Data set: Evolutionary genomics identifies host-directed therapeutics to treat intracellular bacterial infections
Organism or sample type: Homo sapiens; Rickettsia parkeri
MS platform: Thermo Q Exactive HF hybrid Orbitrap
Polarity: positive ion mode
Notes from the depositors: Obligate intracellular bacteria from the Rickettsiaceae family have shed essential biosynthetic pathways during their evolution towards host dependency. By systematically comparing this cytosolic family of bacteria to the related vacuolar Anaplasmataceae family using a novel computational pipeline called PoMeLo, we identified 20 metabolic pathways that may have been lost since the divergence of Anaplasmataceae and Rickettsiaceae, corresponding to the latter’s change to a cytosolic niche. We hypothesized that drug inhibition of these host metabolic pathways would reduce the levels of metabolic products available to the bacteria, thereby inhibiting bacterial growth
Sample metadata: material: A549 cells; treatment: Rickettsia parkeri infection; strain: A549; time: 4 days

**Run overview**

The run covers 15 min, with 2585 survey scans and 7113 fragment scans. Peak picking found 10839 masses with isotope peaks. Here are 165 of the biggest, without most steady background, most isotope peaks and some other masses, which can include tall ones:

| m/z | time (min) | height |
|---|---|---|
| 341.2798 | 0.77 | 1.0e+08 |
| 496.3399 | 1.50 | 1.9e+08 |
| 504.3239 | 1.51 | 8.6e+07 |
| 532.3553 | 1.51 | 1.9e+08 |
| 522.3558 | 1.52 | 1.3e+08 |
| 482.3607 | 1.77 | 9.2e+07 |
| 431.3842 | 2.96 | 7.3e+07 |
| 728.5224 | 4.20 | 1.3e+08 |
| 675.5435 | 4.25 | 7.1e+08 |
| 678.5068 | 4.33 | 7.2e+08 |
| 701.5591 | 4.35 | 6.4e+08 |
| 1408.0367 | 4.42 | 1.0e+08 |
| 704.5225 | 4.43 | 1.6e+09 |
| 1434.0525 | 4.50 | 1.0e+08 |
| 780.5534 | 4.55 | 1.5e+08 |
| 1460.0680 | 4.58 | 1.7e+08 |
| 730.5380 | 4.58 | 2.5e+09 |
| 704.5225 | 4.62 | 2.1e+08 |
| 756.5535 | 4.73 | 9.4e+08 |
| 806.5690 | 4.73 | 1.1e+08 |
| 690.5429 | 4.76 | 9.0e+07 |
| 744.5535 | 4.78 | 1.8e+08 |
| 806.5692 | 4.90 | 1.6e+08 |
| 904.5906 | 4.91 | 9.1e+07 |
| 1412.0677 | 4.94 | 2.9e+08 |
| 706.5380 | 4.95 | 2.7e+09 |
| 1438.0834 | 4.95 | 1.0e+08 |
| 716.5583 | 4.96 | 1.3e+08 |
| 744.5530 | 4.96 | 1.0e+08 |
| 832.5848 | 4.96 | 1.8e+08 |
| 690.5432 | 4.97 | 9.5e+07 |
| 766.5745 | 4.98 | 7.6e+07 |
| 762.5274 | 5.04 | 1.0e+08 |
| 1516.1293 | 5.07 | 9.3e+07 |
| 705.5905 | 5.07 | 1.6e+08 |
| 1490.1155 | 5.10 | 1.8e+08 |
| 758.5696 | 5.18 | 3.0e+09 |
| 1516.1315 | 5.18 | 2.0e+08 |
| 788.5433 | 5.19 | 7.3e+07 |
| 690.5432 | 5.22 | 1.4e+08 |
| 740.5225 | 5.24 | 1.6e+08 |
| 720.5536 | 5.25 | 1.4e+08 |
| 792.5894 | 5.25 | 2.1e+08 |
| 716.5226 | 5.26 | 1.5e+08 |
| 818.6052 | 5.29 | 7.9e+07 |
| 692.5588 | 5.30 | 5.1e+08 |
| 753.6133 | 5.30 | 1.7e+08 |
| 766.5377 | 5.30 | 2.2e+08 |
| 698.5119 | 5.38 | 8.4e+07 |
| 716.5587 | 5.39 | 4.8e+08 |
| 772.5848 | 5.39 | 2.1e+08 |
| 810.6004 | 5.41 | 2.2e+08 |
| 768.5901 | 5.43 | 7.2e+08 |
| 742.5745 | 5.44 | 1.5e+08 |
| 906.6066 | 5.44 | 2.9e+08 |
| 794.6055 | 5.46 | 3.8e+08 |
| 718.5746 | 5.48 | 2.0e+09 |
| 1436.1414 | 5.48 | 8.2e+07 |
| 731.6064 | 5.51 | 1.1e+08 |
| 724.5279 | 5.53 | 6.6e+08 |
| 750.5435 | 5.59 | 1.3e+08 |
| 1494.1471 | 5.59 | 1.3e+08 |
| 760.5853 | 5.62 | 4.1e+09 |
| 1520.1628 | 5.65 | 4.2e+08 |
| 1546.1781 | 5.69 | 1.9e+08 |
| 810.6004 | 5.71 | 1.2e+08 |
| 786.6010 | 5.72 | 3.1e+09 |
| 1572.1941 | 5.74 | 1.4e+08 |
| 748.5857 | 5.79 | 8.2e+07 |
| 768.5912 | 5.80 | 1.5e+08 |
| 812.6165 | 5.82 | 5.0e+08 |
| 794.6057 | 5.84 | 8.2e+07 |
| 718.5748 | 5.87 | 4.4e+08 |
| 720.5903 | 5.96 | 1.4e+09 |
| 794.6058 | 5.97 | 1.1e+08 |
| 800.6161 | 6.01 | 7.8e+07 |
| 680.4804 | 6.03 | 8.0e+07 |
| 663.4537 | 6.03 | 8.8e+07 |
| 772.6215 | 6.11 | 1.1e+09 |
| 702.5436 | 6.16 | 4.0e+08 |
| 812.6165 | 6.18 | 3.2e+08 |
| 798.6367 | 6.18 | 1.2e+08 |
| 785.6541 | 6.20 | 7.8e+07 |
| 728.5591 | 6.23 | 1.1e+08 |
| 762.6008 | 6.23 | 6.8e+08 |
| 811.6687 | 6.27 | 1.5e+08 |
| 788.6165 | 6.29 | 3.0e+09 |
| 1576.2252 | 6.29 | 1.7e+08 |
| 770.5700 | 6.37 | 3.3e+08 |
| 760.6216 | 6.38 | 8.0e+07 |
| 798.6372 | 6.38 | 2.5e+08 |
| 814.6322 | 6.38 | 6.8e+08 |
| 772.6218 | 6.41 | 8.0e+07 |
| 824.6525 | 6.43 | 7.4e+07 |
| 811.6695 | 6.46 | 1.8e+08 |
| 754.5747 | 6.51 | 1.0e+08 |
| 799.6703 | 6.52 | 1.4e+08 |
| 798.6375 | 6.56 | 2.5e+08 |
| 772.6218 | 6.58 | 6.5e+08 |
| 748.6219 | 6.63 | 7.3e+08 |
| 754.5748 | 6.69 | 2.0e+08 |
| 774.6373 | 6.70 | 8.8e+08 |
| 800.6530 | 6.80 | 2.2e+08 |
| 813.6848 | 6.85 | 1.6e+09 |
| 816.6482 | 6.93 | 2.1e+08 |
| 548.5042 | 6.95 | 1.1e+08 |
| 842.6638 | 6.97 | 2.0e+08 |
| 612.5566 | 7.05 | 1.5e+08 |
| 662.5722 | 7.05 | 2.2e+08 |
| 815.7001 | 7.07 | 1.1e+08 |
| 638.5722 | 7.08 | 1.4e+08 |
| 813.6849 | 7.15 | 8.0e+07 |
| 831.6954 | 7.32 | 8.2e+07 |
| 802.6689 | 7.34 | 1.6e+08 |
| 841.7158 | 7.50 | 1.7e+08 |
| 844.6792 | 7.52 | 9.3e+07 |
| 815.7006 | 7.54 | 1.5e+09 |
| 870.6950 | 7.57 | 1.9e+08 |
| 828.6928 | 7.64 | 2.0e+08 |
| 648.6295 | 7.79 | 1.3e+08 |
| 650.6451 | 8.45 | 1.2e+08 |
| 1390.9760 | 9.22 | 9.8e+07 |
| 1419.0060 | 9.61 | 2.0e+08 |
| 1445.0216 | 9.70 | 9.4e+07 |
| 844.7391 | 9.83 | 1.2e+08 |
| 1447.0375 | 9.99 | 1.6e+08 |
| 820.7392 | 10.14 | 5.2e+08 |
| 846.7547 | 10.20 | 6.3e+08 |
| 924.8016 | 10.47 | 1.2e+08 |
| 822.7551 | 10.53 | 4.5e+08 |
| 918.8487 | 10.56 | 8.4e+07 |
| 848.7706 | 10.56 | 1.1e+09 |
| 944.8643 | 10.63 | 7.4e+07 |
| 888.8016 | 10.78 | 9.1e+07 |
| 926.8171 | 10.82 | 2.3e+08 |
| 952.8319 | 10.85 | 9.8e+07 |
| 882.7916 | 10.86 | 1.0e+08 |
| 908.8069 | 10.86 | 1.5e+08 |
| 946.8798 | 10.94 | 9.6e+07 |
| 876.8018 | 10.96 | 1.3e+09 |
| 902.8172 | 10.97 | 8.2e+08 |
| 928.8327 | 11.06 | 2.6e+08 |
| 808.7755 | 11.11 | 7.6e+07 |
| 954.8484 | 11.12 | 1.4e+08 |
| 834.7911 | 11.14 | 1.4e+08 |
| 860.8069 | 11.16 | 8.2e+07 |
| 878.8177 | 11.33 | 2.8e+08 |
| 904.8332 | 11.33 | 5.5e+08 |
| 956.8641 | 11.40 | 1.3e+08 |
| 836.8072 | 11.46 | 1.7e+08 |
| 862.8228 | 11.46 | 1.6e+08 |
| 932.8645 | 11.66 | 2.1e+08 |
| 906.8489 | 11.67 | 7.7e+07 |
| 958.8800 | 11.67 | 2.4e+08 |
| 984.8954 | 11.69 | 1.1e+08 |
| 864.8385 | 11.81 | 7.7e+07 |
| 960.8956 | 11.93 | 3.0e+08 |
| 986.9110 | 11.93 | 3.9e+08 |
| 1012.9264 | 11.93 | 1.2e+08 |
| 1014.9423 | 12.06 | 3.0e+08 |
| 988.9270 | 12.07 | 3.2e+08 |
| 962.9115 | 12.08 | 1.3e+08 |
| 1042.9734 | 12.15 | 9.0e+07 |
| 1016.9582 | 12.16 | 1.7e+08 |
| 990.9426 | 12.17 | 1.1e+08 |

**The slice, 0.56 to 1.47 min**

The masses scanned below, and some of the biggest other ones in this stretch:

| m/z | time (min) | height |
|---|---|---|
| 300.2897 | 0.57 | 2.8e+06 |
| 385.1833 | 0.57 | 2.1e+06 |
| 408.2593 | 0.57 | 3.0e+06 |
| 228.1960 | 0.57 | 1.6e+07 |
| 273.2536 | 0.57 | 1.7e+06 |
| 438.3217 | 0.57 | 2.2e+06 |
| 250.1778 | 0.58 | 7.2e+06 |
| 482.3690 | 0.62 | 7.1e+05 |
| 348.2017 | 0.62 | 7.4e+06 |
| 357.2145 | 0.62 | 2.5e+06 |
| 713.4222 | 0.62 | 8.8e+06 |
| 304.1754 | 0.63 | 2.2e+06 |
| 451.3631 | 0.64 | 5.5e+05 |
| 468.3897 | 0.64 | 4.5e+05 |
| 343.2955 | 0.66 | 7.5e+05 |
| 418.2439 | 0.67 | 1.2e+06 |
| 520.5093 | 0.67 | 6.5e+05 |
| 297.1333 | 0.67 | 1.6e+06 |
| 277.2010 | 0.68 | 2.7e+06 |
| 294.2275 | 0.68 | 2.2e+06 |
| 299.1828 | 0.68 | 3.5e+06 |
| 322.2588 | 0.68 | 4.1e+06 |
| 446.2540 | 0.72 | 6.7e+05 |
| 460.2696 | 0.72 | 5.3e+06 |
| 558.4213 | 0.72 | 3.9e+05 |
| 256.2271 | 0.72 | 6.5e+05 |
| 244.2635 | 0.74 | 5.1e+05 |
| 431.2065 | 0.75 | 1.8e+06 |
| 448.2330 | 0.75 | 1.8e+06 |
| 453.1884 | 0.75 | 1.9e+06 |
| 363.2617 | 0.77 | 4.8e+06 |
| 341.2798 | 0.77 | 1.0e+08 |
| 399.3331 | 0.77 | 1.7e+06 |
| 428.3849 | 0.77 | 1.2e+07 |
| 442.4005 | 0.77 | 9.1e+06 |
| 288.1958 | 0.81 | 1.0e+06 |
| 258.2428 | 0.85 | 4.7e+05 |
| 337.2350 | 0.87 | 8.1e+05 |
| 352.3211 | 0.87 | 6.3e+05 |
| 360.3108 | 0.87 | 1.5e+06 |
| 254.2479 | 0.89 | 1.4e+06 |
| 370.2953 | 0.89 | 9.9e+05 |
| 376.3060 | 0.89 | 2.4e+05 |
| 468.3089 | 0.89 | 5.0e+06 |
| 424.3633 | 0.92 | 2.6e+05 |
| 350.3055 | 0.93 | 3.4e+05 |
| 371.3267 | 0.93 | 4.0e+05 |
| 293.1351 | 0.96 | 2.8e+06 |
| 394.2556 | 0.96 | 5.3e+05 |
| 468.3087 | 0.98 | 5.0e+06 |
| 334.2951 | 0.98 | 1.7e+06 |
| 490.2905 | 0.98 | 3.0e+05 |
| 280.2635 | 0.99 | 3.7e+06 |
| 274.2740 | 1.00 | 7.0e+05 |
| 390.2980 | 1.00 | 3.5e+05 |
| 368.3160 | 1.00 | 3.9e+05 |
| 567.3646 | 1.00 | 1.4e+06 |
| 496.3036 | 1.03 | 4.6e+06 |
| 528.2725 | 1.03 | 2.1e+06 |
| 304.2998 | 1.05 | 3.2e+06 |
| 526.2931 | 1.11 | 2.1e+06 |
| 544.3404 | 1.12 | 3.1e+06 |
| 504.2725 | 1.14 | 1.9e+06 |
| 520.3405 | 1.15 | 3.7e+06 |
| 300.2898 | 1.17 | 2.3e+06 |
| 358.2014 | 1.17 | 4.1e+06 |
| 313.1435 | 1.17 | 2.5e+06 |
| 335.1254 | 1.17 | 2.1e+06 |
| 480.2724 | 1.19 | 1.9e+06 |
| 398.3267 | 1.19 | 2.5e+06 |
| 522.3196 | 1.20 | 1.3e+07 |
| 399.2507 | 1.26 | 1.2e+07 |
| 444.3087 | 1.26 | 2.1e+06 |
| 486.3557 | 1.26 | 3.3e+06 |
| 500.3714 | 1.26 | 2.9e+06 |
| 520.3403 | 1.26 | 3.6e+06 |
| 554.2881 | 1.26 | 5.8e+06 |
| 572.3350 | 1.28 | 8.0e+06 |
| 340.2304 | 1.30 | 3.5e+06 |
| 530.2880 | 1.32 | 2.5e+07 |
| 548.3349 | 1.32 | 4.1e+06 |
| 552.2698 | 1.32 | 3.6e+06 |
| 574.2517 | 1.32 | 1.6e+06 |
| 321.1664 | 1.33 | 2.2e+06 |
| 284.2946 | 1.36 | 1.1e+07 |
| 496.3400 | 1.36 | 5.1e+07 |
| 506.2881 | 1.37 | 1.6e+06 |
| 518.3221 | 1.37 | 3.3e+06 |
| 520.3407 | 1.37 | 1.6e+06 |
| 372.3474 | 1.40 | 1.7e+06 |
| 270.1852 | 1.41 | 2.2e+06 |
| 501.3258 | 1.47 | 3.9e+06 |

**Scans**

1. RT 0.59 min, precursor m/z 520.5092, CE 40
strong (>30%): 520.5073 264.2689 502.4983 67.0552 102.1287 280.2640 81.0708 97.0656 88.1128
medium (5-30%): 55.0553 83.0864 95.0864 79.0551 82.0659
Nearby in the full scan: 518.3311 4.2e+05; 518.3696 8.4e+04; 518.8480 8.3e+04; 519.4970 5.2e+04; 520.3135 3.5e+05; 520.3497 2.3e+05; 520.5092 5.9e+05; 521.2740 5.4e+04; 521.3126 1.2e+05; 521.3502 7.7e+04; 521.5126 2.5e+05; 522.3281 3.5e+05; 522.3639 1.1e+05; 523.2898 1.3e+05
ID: [M+H-H2O]+ of Cer 18:1;O2/16:0, C34H67NO3 (rule-based lipid annotation). Double-bond positions are not determined.
Fragment ions: m/z 55.0553 C4H7+; m/z 67.0552 C5H7+; m/z 79.0551 C6H7+; m/z 81.0708 C6H9+; m/z 82.0659 C5H8N+; m/z 83.0864 C6H11+; m/z 88.1128 C5H14N+; m/z 95.0864 C7H11+; m/z 97.0656 C6H9O+; m/z 102.1287 C6H16N+; m/z 520.5073 C34H66NO2+ (precursor)

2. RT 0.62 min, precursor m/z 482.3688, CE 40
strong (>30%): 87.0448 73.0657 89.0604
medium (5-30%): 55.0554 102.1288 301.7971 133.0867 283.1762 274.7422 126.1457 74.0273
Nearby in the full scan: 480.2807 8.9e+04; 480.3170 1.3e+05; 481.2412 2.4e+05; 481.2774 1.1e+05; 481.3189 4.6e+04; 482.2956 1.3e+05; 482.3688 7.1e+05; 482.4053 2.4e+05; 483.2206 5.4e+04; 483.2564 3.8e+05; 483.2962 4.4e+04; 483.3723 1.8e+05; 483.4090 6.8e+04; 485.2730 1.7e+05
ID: Tentative composition C24H52NO8+. Estimated probability 0.73.
Fragment ions: m/z 55.0554 C4H7+; m/z 73.0657 C4H9O+; m/z 87.0448 C4H7O2+; m/z 89.0604 C4H9O2+; m/z 133.0867 C6H13O3+; m/z 283.1762 C12H27O7+

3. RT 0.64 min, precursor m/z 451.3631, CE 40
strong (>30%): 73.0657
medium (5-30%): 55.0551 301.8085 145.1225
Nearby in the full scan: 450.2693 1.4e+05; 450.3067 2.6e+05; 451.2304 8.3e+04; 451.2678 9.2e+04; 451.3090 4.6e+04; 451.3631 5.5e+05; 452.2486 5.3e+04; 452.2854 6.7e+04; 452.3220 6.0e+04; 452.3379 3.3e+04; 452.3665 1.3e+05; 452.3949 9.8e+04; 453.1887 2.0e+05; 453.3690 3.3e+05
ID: Composition C24H51O7+; not identified further. Estimated probability 0.98.
Fragment ions: m/z 55.0551 C4H7+; m/z 73.0657 C4H9O+; m/z 145.1225 C8H17O2+

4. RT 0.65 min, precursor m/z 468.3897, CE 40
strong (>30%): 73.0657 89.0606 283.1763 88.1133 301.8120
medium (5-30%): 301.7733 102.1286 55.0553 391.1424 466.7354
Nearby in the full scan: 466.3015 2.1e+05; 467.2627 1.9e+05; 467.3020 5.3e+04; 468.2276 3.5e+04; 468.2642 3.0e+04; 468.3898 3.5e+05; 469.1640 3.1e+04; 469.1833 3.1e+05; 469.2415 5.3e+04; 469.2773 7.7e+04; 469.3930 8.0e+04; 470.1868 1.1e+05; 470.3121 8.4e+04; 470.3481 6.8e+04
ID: Composition C24H54NO7+; not identified further. This ion alone may not settle the call. Estimated probability 0.96.
Fragment ions: m/z 55.0553 C4H7+; m/z 73.0657 C4H9O+; m/z 88.1133 C5H14N+; m/z 102.1286 C6H16N+; m/z 283.1763 C12H27O7+

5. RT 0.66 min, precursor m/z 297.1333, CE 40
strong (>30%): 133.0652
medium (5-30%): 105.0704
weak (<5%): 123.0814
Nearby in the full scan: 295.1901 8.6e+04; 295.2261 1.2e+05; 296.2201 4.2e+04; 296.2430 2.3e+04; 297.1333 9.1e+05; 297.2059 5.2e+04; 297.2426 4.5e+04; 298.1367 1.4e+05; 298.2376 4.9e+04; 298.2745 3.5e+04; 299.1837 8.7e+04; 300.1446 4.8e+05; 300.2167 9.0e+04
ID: Composition C15H21O6+; not identified further. Estimated probability 0.96.
Fragment ions: m/z 105.0704 C8H9+; m/z 133.0652 C9H9O+

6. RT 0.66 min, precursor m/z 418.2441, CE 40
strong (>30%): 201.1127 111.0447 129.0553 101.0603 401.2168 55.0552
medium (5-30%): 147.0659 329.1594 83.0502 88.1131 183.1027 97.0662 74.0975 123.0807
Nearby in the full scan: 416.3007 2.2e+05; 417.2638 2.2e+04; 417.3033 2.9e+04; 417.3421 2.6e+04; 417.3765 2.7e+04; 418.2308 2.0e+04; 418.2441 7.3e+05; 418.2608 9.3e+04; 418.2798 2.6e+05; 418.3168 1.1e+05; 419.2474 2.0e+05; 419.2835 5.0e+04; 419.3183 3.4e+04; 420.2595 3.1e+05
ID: Composition C20H36NO8+; not identified further. Estimated probability 1.00.
Fragment ions: m/z 55.0552 C4H7+; m/z 83.0502 C5H7O+; m/z 97.0662 C6H9O+; m/z 101.0603 C5H9O2+; m/z 111.0447 C6H7O2+; m/z 123.0807 C8H11O+; m/z 129.0553 C6H9O3+; m/z 147.0659 C6H11O4+; m/z 183.1027 C10H15O3+; m/z 201.1127 C10H17O4+

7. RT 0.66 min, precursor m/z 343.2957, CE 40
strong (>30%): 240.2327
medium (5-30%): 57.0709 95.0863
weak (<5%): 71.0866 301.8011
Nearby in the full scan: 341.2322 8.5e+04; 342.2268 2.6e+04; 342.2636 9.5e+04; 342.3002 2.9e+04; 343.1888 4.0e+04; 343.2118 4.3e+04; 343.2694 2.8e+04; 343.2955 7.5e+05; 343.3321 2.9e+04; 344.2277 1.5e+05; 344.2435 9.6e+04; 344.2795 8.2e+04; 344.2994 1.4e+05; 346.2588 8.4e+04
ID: Composition C19H39N2O3+; not identified further. Estimated probability 1.00. Class: Carboxylic acids and derivatives.
Fragment ions: m/z 57.0709 C4H9+; m/z 95.0863 C7H11+; m/z 240.2327 C15H30NO+

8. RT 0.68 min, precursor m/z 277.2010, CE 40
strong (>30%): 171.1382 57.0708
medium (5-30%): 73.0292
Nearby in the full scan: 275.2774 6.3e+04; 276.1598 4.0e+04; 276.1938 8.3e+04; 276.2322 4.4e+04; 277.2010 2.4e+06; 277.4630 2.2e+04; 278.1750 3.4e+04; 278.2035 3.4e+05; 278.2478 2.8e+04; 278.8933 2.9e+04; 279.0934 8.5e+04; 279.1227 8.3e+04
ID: Ion C14H29O5+, likely [M+H]+ of C14H28O5; structure open. Estimated probability 0.98. Class: Fatty Acyls.
Fragment ions: m/z 57.0708 C4H9+; m/z 73.0292 C3H5O2+; m/z 171.1382 C10H19O2+

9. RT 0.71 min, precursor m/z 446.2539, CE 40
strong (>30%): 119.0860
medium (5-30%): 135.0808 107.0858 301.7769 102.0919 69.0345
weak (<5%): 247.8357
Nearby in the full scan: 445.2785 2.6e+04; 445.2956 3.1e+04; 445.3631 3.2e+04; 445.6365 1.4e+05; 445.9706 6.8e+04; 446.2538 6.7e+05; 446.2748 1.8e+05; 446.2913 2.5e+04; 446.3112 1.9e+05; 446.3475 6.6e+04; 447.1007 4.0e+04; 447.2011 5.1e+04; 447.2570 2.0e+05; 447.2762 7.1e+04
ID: Composition C25H36NO6+; not identified further. Estimated probability 1.00.
Fragment ions: m/z 69.0345 C4H5O+; m/z 107.0858 C8H11+; m/z 119.0860 C9H11+; m/z 135.0808 C9H11O+

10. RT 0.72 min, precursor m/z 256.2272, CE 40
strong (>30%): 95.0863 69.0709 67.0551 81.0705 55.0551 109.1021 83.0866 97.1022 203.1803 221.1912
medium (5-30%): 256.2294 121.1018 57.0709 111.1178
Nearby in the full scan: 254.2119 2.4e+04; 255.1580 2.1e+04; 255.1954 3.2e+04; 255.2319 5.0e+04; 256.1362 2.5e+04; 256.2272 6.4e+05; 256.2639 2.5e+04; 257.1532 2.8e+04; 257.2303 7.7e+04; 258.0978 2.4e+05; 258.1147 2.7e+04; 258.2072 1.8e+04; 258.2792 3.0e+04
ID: Ion C15H30NO2+, likely [M+NH4]+ of C15H26O2; structure open. Estimated probability 0.86.
Fragment ions: m/z 55.0551 C4H7+; m/z 57.0709 C4H9+; m/z 67.0551 C5H7+; m/z 69.0709 C5H9+; m/z 81.0705 C6H9+; m/z 83.0866 C6H11+; m/z 95.0863 C7H11+; m/z 97.1022 C7H13+; m/z 109.1021 C8H13+; m/z 111.1178 C8H15+; m/z 121.1018 C9H13+; m/z 203.1803 C15H23+; m/z 221.1912 C15H25O+; m/z 256.2294 C15H30NO2+ (precursor)

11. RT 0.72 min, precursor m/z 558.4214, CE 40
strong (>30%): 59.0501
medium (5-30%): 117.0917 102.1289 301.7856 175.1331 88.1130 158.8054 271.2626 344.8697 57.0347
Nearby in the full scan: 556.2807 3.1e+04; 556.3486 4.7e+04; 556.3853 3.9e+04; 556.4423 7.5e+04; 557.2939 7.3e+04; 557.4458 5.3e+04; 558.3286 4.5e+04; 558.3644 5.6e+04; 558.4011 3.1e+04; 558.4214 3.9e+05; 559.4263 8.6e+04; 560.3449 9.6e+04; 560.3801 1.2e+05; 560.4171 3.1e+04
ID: C27H56O10, seen as [M+NH4]+; assigned to PPG (9), CC(O)COC(C)COC(C)COC(C)COC(C)COC(C)COC(C)COC(C)COC(C)CO. Estimated probability 0.93. Class: Organooxygen compounds.
Chance of each structure for C27H56O10 [M+NH4]+: 93% PPG (9), CC(O)COC(C)COC(C)COC(C)COC(C)COC(C)COC(C)COC(C)COC(C)CO; 7% not listed
Fragment ions: m/z 57.0347 C3H5O+; m/z 59.0501 C3H7O+; m/z 117.0917 C6H13O2+; m/z 175.1331 C9H19O3+

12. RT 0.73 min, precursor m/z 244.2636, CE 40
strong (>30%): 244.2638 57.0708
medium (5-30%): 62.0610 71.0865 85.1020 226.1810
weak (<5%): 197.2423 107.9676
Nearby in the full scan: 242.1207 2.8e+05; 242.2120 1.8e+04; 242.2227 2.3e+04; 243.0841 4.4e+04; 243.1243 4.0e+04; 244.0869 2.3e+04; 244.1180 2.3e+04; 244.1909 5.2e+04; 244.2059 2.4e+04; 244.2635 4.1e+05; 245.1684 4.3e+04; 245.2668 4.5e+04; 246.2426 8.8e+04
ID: Ion C15H34NO+, likely [M+H]+ of C15H33NO; structure open. Estimated probability 0.97.
Chance of each structure for C15H33NO [M+H]+: 15% 2-(tridecan-2-ylamino)ethanol, CCCCCCCCCCCC(C)NCCO; 85% not listed
Fragment ions: m/z 57.0708 C4H9+; m/z 62.0610 C2H8NO+; m/z 71.0865 C5H11+; m/z 85.1020 C6H13+; m/z 244.2638 C15H34NO+ (precursor)

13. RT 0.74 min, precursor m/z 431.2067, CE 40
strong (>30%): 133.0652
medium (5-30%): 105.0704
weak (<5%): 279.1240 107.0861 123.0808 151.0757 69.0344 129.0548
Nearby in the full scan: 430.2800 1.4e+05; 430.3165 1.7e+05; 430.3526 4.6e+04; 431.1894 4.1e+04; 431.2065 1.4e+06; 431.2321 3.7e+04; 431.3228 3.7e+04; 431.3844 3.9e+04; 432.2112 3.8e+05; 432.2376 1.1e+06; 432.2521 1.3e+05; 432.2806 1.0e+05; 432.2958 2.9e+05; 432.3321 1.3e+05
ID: Ion C24H31O7+, likely [M+H]+ of C24H30O7; structure open. Estimated probability 0.91. Class: Benzene and substituted derivatives.
Fragment ions: m/z 105.0704 C8H9+; m/z 133.0652 C9H9O+; m/z 279.1240 C15H19O5+

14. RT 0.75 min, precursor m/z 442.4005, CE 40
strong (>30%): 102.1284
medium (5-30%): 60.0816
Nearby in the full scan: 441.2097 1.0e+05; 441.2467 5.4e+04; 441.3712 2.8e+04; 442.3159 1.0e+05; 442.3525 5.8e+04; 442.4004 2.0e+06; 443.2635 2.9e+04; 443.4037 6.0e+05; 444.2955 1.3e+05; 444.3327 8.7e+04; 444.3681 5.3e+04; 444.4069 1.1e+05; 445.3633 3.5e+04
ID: Level 4: C25H51N3O3 | [M+H]+.
Fragment ions: m/z 60.0816 C3H10N+; m/z 102.1284 C6H16N+

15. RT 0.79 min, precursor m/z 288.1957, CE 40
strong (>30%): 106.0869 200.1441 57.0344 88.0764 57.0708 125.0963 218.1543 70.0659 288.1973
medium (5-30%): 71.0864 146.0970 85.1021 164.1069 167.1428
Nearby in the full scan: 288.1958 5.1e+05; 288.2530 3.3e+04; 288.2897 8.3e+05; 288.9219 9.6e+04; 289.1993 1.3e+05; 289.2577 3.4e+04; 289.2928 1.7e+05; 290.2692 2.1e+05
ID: Composition C18H26NO2+; not identified further. Estimated probability 0.94.
Fragment ions: m/z 57.0344 C3H5O+; m/z 57.0708 C4H9+; m/z 70.0659 C4H8N+; m/z 71.0864 C5H11+; m/z 85.1021 C6H13+; m/z 88.0764 C4H10NO+; m/z 106.0869 C4H12NO2+; m/z 125.0963 C8H13O+; m/z 146.0970 C10H12N+; m/z 200.1441 C14H18N+; m/z 218.1543 C14H20NO+; m/z 288.1973 C18H26NO2+ (precursor)

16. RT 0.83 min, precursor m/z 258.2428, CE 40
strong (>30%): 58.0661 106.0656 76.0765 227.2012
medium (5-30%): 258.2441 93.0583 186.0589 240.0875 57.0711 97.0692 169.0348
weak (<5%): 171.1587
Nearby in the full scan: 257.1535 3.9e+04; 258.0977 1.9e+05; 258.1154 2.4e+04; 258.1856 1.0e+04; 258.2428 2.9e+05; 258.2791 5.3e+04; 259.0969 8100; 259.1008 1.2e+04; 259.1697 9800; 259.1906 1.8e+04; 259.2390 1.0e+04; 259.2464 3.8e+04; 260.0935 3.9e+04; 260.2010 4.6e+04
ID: Ion C15H32NO2+, likely [M+H]+ of C15H31NO2; structure open. Estimated probability 0.98. Class: Fatty Acyls.
Chance of each structure for C15H31NO2 [M+H]+: 10% N-(2-hydroxyethyl)-N-methyldodecanamide, CCCCCCCCCCCC(=O)N(C)CCO; 90% not listed
Fragment ions: m/z 57.0711 C4H9+; m/z 58.0661 C3H8N+; m/z 76.0765 C3H10NO+; m/z 227.2012 C14H27O2+; m/z 258.2441 C15H32NO2+ (precursor)

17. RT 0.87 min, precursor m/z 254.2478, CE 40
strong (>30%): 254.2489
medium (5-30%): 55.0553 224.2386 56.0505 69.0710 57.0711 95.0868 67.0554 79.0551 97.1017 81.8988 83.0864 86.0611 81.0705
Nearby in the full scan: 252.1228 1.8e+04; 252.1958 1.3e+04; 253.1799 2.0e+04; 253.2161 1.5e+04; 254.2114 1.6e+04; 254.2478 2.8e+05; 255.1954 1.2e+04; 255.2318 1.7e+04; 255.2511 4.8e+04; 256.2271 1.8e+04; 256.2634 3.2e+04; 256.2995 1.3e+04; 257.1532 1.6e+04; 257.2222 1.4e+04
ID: Composition C16H32NO+; not identified further. Estimated probability 1.00.
Fragment ions: m/z 55.0553 C4H7+; m/z 56.0505 C3H6N+; m/z 57.0711 C4H9+; m/z 67.0554 C5H7+; m/z 69.0710 C5H9+; m/z 79.0551 C6H7+; m/z 81.0705 C6H9+; m/z 83.0864 C6H11+; m/z 86.0611 C4H8NO+; m/z 95.0868 C7H11+; m/z 97.1017 C7H13+; m/z 224.2386 C15H30N+; m/z 254.2489 C16H32NO+ (precursor)

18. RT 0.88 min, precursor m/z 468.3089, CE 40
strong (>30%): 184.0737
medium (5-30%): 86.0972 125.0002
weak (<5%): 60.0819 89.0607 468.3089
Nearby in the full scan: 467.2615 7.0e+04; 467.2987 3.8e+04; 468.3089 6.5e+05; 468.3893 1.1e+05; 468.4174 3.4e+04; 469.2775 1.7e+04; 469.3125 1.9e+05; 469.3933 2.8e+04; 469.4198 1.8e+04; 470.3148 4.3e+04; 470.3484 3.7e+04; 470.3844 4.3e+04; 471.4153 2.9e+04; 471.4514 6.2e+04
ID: Level 3: LPC 14:0 | C22H46NO7P | [M+H]+. Branching and the place of the chain on the backbone are not determined.
Fragment ions: m/z 60.0819 C3H10N+; m/z 86.0972 C5H12N+; m/z 125.0002 C2H6O4P+; m/z 184.0737 C5H15NO4P+; m/z 468.3089 C22H47NO7P+ (precursor)

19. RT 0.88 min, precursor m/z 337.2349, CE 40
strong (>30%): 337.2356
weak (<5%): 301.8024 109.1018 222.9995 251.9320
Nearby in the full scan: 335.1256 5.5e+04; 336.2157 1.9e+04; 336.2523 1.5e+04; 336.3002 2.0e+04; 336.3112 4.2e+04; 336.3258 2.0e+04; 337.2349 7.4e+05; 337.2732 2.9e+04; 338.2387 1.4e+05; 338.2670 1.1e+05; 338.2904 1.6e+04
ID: Tentative composition C18H34NaO4+. This ion alone may not settle the call.

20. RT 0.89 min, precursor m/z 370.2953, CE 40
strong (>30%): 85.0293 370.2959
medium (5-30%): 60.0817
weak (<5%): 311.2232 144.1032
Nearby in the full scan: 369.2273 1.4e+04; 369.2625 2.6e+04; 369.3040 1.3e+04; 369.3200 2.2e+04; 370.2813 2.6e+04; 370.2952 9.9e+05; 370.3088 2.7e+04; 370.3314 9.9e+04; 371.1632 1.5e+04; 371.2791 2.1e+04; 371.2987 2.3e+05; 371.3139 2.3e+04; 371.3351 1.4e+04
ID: acylcarnitine; CAR 14:1; C21H39NO4; [M+H]+. The chain is known only by its carbons and double bonds.
Fragment ions: m/z 60.0817 C3H10N+; m/z 85.0293 C4H5O2+; m/z 311.2232 C18H31O4+; m/z 370.2959 C21H40NO4+ (precursor)

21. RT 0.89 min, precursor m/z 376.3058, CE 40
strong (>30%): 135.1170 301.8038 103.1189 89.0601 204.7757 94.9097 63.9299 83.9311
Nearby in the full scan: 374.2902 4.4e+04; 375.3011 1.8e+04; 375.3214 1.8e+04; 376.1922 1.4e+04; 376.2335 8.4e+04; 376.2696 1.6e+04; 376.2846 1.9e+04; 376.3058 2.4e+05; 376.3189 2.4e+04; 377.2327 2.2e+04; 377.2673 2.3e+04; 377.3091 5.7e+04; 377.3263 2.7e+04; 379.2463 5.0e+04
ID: Tentative composition C20H42NO5+. A better scan would help confirm this. Some main peaks are unassigned, so the spectrum may be mixed.

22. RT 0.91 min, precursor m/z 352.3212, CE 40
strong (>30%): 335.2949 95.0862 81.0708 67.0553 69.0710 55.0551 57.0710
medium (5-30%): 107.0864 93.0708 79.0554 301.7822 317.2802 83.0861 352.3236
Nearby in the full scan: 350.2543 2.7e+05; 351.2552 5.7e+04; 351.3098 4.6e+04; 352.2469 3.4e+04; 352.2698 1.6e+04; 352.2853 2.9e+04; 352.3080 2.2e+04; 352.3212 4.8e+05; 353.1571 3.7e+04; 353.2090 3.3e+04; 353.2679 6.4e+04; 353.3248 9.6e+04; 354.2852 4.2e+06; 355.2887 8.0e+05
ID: Composition C22H42NO2+; not identified further. Estimated probability 0.99.
Fragment ions: m/z 55.0551 C4H7+; m/z 57.0710 C4H9+; m/z 67.0553 C5H7+; m/z 69.0710 C5H9+; m/z 79.0554 C6H7+; m/z 81.0708 C6H9+; m/z 83.0861 C6H11+; m/z 93.0708 C7H9+; m/z 95.0862 C7H11+; m/z 107.0864 C8H11+; m/z 352.3236 C22H42NO2+ (precursor)

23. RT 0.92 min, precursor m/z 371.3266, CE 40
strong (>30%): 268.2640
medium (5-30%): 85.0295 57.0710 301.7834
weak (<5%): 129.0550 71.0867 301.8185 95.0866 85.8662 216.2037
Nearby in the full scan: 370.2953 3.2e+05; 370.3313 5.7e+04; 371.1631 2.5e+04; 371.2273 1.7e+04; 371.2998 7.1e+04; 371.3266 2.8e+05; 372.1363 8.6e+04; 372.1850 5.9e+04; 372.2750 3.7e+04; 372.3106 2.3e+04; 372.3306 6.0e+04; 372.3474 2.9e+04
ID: Composition C21H43N2O3+; not identified further.

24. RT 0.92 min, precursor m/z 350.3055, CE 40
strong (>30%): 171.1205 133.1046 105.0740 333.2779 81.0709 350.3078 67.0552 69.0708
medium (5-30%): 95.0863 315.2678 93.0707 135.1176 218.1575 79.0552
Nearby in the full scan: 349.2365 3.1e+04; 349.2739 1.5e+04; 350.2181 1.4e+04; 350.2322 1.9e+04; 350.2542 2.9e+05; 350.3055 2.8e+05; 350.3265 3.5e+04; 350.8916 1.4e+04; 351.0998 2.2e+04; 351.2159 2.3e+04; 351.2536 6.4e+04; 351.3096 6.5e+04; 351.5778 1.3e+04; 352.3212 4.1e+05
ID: Composition C22H40NO2+; not identified further. The spectrum may be mixed.

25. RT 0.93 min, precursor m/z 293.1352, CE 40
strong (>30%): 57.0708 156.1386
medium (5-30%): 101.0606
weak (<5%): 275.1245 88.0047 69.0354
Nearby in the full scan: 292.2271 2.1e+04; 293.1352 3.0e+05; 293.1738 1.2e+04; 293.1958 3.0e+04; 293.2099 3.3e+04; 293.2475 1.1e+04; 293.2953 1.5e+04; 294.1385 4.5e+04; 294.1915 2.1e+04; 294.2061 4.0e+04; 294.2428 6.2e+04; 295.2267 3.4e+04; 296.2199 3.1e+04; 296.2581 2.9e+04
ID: Fragments with one fitting formula: 101.0606 C5H9O2+, 57.0708 C4H9+. No formula scored well. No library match.

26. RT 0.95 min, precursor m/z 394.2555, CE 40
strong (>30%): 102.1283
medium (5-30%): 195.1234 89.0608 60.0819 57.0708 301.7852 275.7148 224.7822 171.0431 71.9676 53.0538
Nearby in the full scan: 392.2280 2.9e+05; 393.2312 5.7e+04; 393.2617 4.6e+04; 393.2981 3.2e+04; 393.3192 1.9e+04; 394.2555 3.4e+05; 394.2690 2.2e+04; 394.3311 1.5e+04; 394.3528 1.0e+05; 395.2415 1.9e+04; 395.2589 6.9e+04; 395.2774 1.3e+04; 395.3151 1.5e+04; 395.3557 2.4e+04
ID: Fragments with one fitting formula: 102.1283 C6H16N+, 89.0608 C4H9O2+. Ranked ion formulas (unconfirmed): C20H37NNaO5+ 0.10. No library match.

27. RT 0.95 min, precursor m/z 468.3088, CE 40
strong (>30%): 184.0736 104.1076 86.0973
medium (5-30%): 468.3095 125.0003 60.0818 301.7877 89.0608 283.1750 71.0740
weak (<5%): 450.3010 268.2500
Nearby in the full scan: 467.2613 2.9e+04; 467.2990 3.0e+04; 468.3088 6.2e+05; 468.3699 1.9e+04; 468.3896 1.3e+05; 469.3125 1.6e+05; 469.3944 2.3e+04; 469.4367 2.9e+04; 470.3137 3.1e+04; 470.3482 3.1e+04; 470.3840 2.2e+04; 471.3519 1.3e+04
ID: Fragments are those of a lysophosphatidylcholine. Mass fits LPC 14:0, C22H46NO7P, as [M+H]+. The spectrum gives chain length, not branching or attachment site.
Fragment ions: m/z 60.0818 C3H10N+; m/z 86.0973 C5H12N+; m/z 89.0608 C4H9O2+; m/z 104.1076 C5H14NO+; m/z 125.0003 C2H6O4P+; m/z 184.0736 C5H15NO4P+; m/z 468.3095 C22H47NO7P+ (precursor)

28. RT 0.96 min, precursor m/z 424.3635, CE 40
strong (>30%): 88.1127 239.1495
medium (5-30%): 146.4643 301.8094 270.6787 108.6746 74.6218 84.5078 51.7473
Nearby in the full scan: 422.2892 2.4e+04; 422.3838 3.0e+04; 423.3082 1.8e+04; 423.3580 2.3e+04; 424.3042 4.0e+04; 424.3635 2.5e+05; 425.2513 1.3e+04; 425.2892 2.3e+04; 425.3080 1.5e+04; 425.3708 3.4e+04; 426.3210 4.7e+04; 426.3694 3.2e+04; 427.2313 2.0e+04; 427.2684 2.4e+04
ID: Composition C22H50NO6+; not identified further. A better scan would help confirm this. Some main peaks are unassigned, so the spectrum may be mixed.

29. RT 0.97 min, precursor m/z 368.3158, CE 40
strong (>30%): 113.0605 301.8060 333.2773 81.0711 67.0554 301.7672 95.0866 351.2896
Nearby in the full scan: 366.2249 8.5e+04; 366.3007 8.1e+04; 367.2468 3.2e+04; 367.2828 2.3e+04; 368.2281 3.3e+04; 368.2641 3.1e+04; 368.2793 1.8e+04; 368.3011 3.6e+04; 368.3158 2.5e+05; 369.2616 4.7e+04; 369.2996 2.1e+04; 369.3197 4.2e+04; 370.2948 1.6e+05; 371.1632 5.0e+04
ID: Tentative composition C22H42NO3+. Estimated probability 0.75.
Fragment ions: m/z 67.0554 C5H7+; m/z 81.0711 C6H9+; m/z 95.0866 C7H11+; m/z 113.0605 C6H9O2+

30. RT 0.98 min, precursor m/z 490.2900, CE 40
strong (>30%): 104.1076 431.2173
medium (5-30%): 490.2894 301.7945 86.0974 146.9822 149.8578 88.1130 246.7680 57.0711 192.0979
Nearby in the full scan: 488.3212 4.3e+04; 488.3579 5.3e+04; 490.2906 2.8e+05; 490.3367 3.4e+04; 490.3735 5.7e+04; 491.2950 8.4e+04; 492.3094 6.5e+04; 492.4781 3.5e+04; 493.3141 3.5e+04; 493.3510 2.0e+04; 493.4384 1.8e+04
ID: Appears at about the same time as scan 27, and the two masses fit one molecule, C22H46NO7P, as [M+H]+ there and [M+Na]+ here. Likely the lipid LPC 14:0 (C22H46NO7P, [M+Na]+). This ion alone may not settle the call. Estimated probability 0.87.
Fragment ions: m/z 57.0711 C4H9+; m/z 86.0974 C5H12N+; m/z 88.1130 C5H14N+; m/z 104.1076 C5H14NO+; m/z 146.9822 C2H5NaO4P+; m/z 490.2894 C22H46NNaO7P+ (precursor)

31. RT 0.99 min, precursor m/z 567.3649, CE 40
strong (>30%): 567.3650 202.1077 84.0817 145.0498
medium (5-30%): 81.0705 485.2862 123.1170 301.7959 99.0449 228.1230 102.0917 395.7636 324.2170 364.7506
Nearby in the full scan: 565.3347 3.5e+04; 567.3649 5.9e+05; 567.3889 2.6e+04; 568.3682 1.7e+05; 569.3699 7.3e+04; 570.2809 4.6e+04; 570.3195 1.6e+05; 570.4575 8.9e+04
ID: Ion C30H51N2O8+, likely [M+H]+ of C30H50N2O8; structure open. Estimated probability 0.85.
Fragment ions: m/z 81.0705 C6H9+; m/z 84.0817 C5H10N+; m/z 99.0449 C5H7O2+; m/z 102.0917 C5H12NO+; m/z 123.1170 C9H15+; m/z 145.0498 C6H9O4+; m/z 202.1077 C9H16NO4+; m/z 567.3650 C30H51N2O8+ (precursor)

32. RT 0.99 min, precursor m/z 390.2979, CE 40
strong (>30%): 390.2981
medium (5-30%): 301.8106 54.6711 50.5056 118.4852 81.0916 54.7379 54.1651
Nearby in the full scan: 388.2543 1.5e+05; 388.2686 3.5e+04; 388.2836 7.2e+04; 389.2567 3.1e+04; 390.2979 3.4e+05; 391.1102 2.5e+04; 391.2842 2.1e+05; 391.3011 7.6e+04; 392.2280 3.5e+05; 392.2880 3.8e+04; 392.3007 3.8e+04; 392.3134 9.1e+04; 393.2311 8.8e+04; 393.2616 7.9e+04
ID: Tentative composition C22H41NNaO3+. This ion alone may not settle the call.

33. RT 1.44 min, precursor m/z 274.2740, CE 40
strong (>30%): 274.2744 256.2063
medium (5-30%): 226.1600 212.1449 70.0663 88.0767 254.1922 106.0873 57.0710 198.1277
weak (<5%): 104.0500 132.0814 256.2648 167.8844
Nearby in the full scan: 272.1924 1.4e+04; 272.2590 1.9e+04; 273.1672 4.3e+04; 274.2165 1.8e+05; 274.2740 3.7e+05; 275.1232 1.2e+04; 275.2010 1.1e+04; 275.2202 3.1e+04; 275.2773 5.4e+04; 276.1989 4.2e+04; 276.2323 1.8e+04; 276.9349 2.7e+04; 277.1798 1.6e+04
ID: Composition C16H36NO2+; not identified further.

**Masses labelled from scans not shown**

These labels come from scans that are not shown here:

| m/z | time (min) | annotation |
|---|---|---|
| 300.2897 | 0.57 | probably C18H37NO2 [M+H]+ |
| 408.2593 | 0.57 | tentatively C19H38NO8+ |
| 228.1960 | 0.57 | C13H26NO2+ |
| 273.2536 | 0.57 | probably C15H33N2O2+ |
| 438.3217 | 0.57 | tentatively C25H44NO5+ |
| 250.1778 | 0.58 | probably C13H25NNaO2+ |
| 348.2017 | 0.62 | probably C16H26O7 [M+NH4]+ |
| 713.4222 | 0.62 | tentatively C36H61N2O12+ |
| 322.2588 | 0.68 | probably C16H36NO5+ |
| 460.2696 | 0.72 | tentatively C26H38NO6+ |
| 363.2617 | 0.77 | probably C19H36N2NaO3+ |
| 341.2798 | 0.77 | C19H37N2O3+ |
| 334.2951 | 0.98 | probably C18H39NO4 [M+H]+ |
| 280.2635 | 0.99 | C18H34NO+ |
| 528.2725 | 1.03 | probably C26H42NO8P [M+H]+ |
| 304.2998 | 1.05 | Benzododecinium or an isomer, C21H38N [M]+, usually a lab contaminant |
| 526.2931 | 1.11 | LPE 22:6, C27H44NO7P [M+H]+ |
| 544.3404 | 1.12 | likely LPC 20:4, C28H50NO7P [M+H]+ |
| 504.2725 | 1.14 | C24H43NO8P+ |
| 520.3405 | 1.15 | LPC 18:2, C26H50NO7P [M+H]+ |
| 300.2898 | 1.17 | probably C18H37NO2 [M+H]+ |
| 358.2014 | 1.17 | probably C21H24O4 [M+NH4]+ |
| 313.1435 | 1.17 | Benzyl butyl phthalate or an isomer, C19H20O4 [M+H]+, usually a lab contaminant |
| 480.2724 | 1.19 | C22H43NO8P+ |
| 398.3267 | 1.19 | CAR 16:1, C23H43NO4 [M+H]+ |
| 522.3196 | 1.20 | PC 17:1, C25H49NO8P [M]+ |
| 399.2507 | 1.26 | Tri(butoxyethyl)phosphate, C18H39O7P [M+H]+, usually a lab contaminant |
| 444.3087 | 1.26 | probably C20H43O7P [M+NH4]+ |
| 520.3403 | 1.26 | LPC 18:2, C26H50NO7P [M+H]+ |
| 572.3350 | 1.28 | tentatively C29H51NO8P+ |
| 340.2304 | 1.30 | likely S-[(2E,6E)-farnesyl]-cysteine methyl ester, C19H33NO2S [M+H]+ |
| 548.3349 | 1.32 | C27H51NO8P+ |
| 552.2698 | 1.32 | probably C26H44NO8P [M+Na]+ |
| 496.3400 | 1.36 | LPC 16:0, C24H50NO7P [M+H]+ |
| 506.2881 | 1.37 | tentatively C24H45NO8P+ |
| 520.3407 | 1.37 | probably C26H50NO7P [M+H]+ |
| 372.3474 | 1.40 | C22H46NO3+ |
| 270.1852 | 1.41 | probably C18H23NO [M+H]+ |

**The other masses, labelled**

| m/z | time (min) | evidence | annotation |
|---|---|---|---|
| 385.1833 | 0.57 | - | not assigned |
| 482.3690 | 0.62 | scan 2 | tentatively C24H52NO8+ |
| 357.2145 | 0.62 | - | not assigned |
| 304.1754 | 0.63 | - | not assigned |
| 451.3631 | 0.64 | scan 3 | C24H51O7+ |
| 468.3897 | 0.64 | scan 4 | probably C24H54NO7+ |
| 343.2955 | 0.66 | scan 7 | C19H39N2O3+ |
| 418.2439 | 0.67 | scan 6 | C20H36NO8+ |
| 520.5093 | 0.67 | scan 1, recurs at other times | Cer 18:1;O2/16:0, C34H67NO3 [M+H-H2O]+ (perhaps background, or a peak's tail) |
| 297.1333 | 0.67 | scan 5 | C15H21O6+ |
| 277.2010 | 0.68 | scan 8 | probably C14H28O5 [M+H]+ |
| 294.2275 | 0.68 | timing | probably [M+NH4]+ of the molecule that gives 277.2010 (C14H28O5) |
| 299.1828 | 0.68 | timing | probably [M+Na]+ of the molecule that gives 277.2010 (C14H28O5) |
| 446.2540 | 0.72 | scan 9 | C25H36NO6+ |
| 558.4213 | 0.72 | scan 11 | PPG (9), C27H56O10 [M+NH4]+, usually a lab contaminant |
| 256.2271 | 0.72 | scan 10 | probably C15H26O2 [M+NH4]+ |
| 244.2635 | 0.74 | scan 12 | probably C15H33NO [M+H]+ |
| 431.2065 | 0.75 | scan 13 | probably C24H30O7 [M+H]+ |
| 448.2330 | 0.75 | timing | probably [M+NH4]+ of the molecule that gives 431.2065 (C24H30O7) |
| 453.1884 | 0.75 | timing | probably [M+Na]+ of the molecule that gives 431.2065 (C24H30O7) |
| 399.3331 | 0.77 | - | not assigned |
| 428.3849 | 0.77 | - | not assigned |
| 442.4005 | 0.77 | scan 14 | probably C25H51N3O3 [M+H]+ |
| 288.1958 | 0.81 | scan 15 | C18H26NO2+ |
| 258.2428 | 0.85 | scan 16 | probably C15H31NO2 [M+H]+ |
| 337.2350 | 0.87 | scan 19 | tentatively C18H34NaO4+ |
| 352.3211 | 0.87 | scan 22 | C22H42NO2+ |
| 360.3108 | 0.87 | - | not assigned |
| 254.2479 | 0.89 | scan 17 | C16H32NO+ |
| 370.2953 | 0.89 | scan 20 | CAR 14:1, C21H39NO4 [M+H]+ |
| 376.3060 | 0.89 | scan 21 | tentatively C20H42NO5+ (the spectrum may be mixed) |
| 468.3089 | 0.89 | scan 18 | LPC 14:0, C22H46NO7P [M+H]+ |
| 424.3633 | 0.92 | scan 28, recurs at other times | probably C22H50NO6+ (the spectrum may be mixed) (perhaps background, or a peak's tail) |
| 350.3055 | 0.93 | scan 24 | probably C22H40NO2+ (the spectrum may be mixed) |
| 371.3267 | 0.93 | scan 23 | probably C21H43N2O3+ |
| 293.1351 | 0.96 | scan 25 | not assigned |
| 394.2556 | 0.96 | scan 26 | not assigned |
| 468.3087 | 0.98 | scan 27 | LPC 14:0, C22H46NO7P [M+H]+ |
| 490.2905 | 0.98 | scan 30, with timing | probably [M+Na]+ of the molecule that gives 468.3087 (LPC 14:0) |
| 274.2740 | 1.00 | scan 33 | probably C16H36NO2+ |
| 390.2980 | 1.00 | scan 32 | tentatively C22H41NNaO3+ |
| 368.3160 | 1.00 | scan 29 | tentatively C22H42NO3+ |
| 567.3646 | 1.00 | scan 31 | probably C30H50N2O8 [M+H]+ |
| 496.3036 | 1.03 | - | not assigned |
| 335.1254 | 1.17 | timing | probably [M+Na]+ of the molecule that gives 313.1435 (Benzyl butyl phthalate or an isomer), usually a lab contaminant |
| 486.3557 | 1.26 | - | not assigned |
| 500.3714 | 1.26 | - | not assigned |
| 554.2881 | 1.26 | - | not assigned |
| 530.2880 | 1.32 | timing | probably [M+H]+ of the molecule that gives 552.2698 (C26H44NO8P) |
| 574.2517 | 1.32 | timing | probably [M+2Na-H]+ of the molecule that gives 552.2698 (C26H44NO8P) |
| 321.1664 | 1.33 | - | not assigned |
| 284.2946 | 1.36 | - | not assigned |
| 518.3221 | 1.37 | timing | probably [M+Na]+ of the molecule that gives 496.3400 (LPC 16:0) |
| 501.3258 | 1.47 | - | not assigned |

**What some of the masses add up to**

- At 0.68 min, 3 masses probably come from one molecule, C14H28O5: 277.2010 [M+H]+, 299.1828 [M+Na]+ and 294.2275 [M+NH4]+.
- At 0.75 min, 3 masses probably come from one molecule, C24H30O7: 431.2065 [M+H]+, 453.1884 [M+Na]+ and 448.2330 [M+NH4]+.
- At 0.98 min, 2 masses probably come from one molecule, LPC 14:0 (C22H46NO7P): 468.3087 [M+H]+ and 490.2905 [M+Na]+.
- At 1.17 min, 2 masses probably come from one molecule, Benzyl butyl phthalate or an isomer (C19H20O4), usually a lab contaminant: 313.1435 [M+H]+ and 335.1254 [M+Na]+.
- At 1.32 min, 3 masses probably come from one molecule, C26H44NO8P: 552.2698 [M+Na]+, 530.2880 [M+H]+ and 574.2517 [M+2Na-H]+.
- At 1.36 min, 2 masses probably come from one molecule, LPC 16:0 (C24H50NO7P): 496.3400 [M+H]+ and 518.3221 [M+Na]+.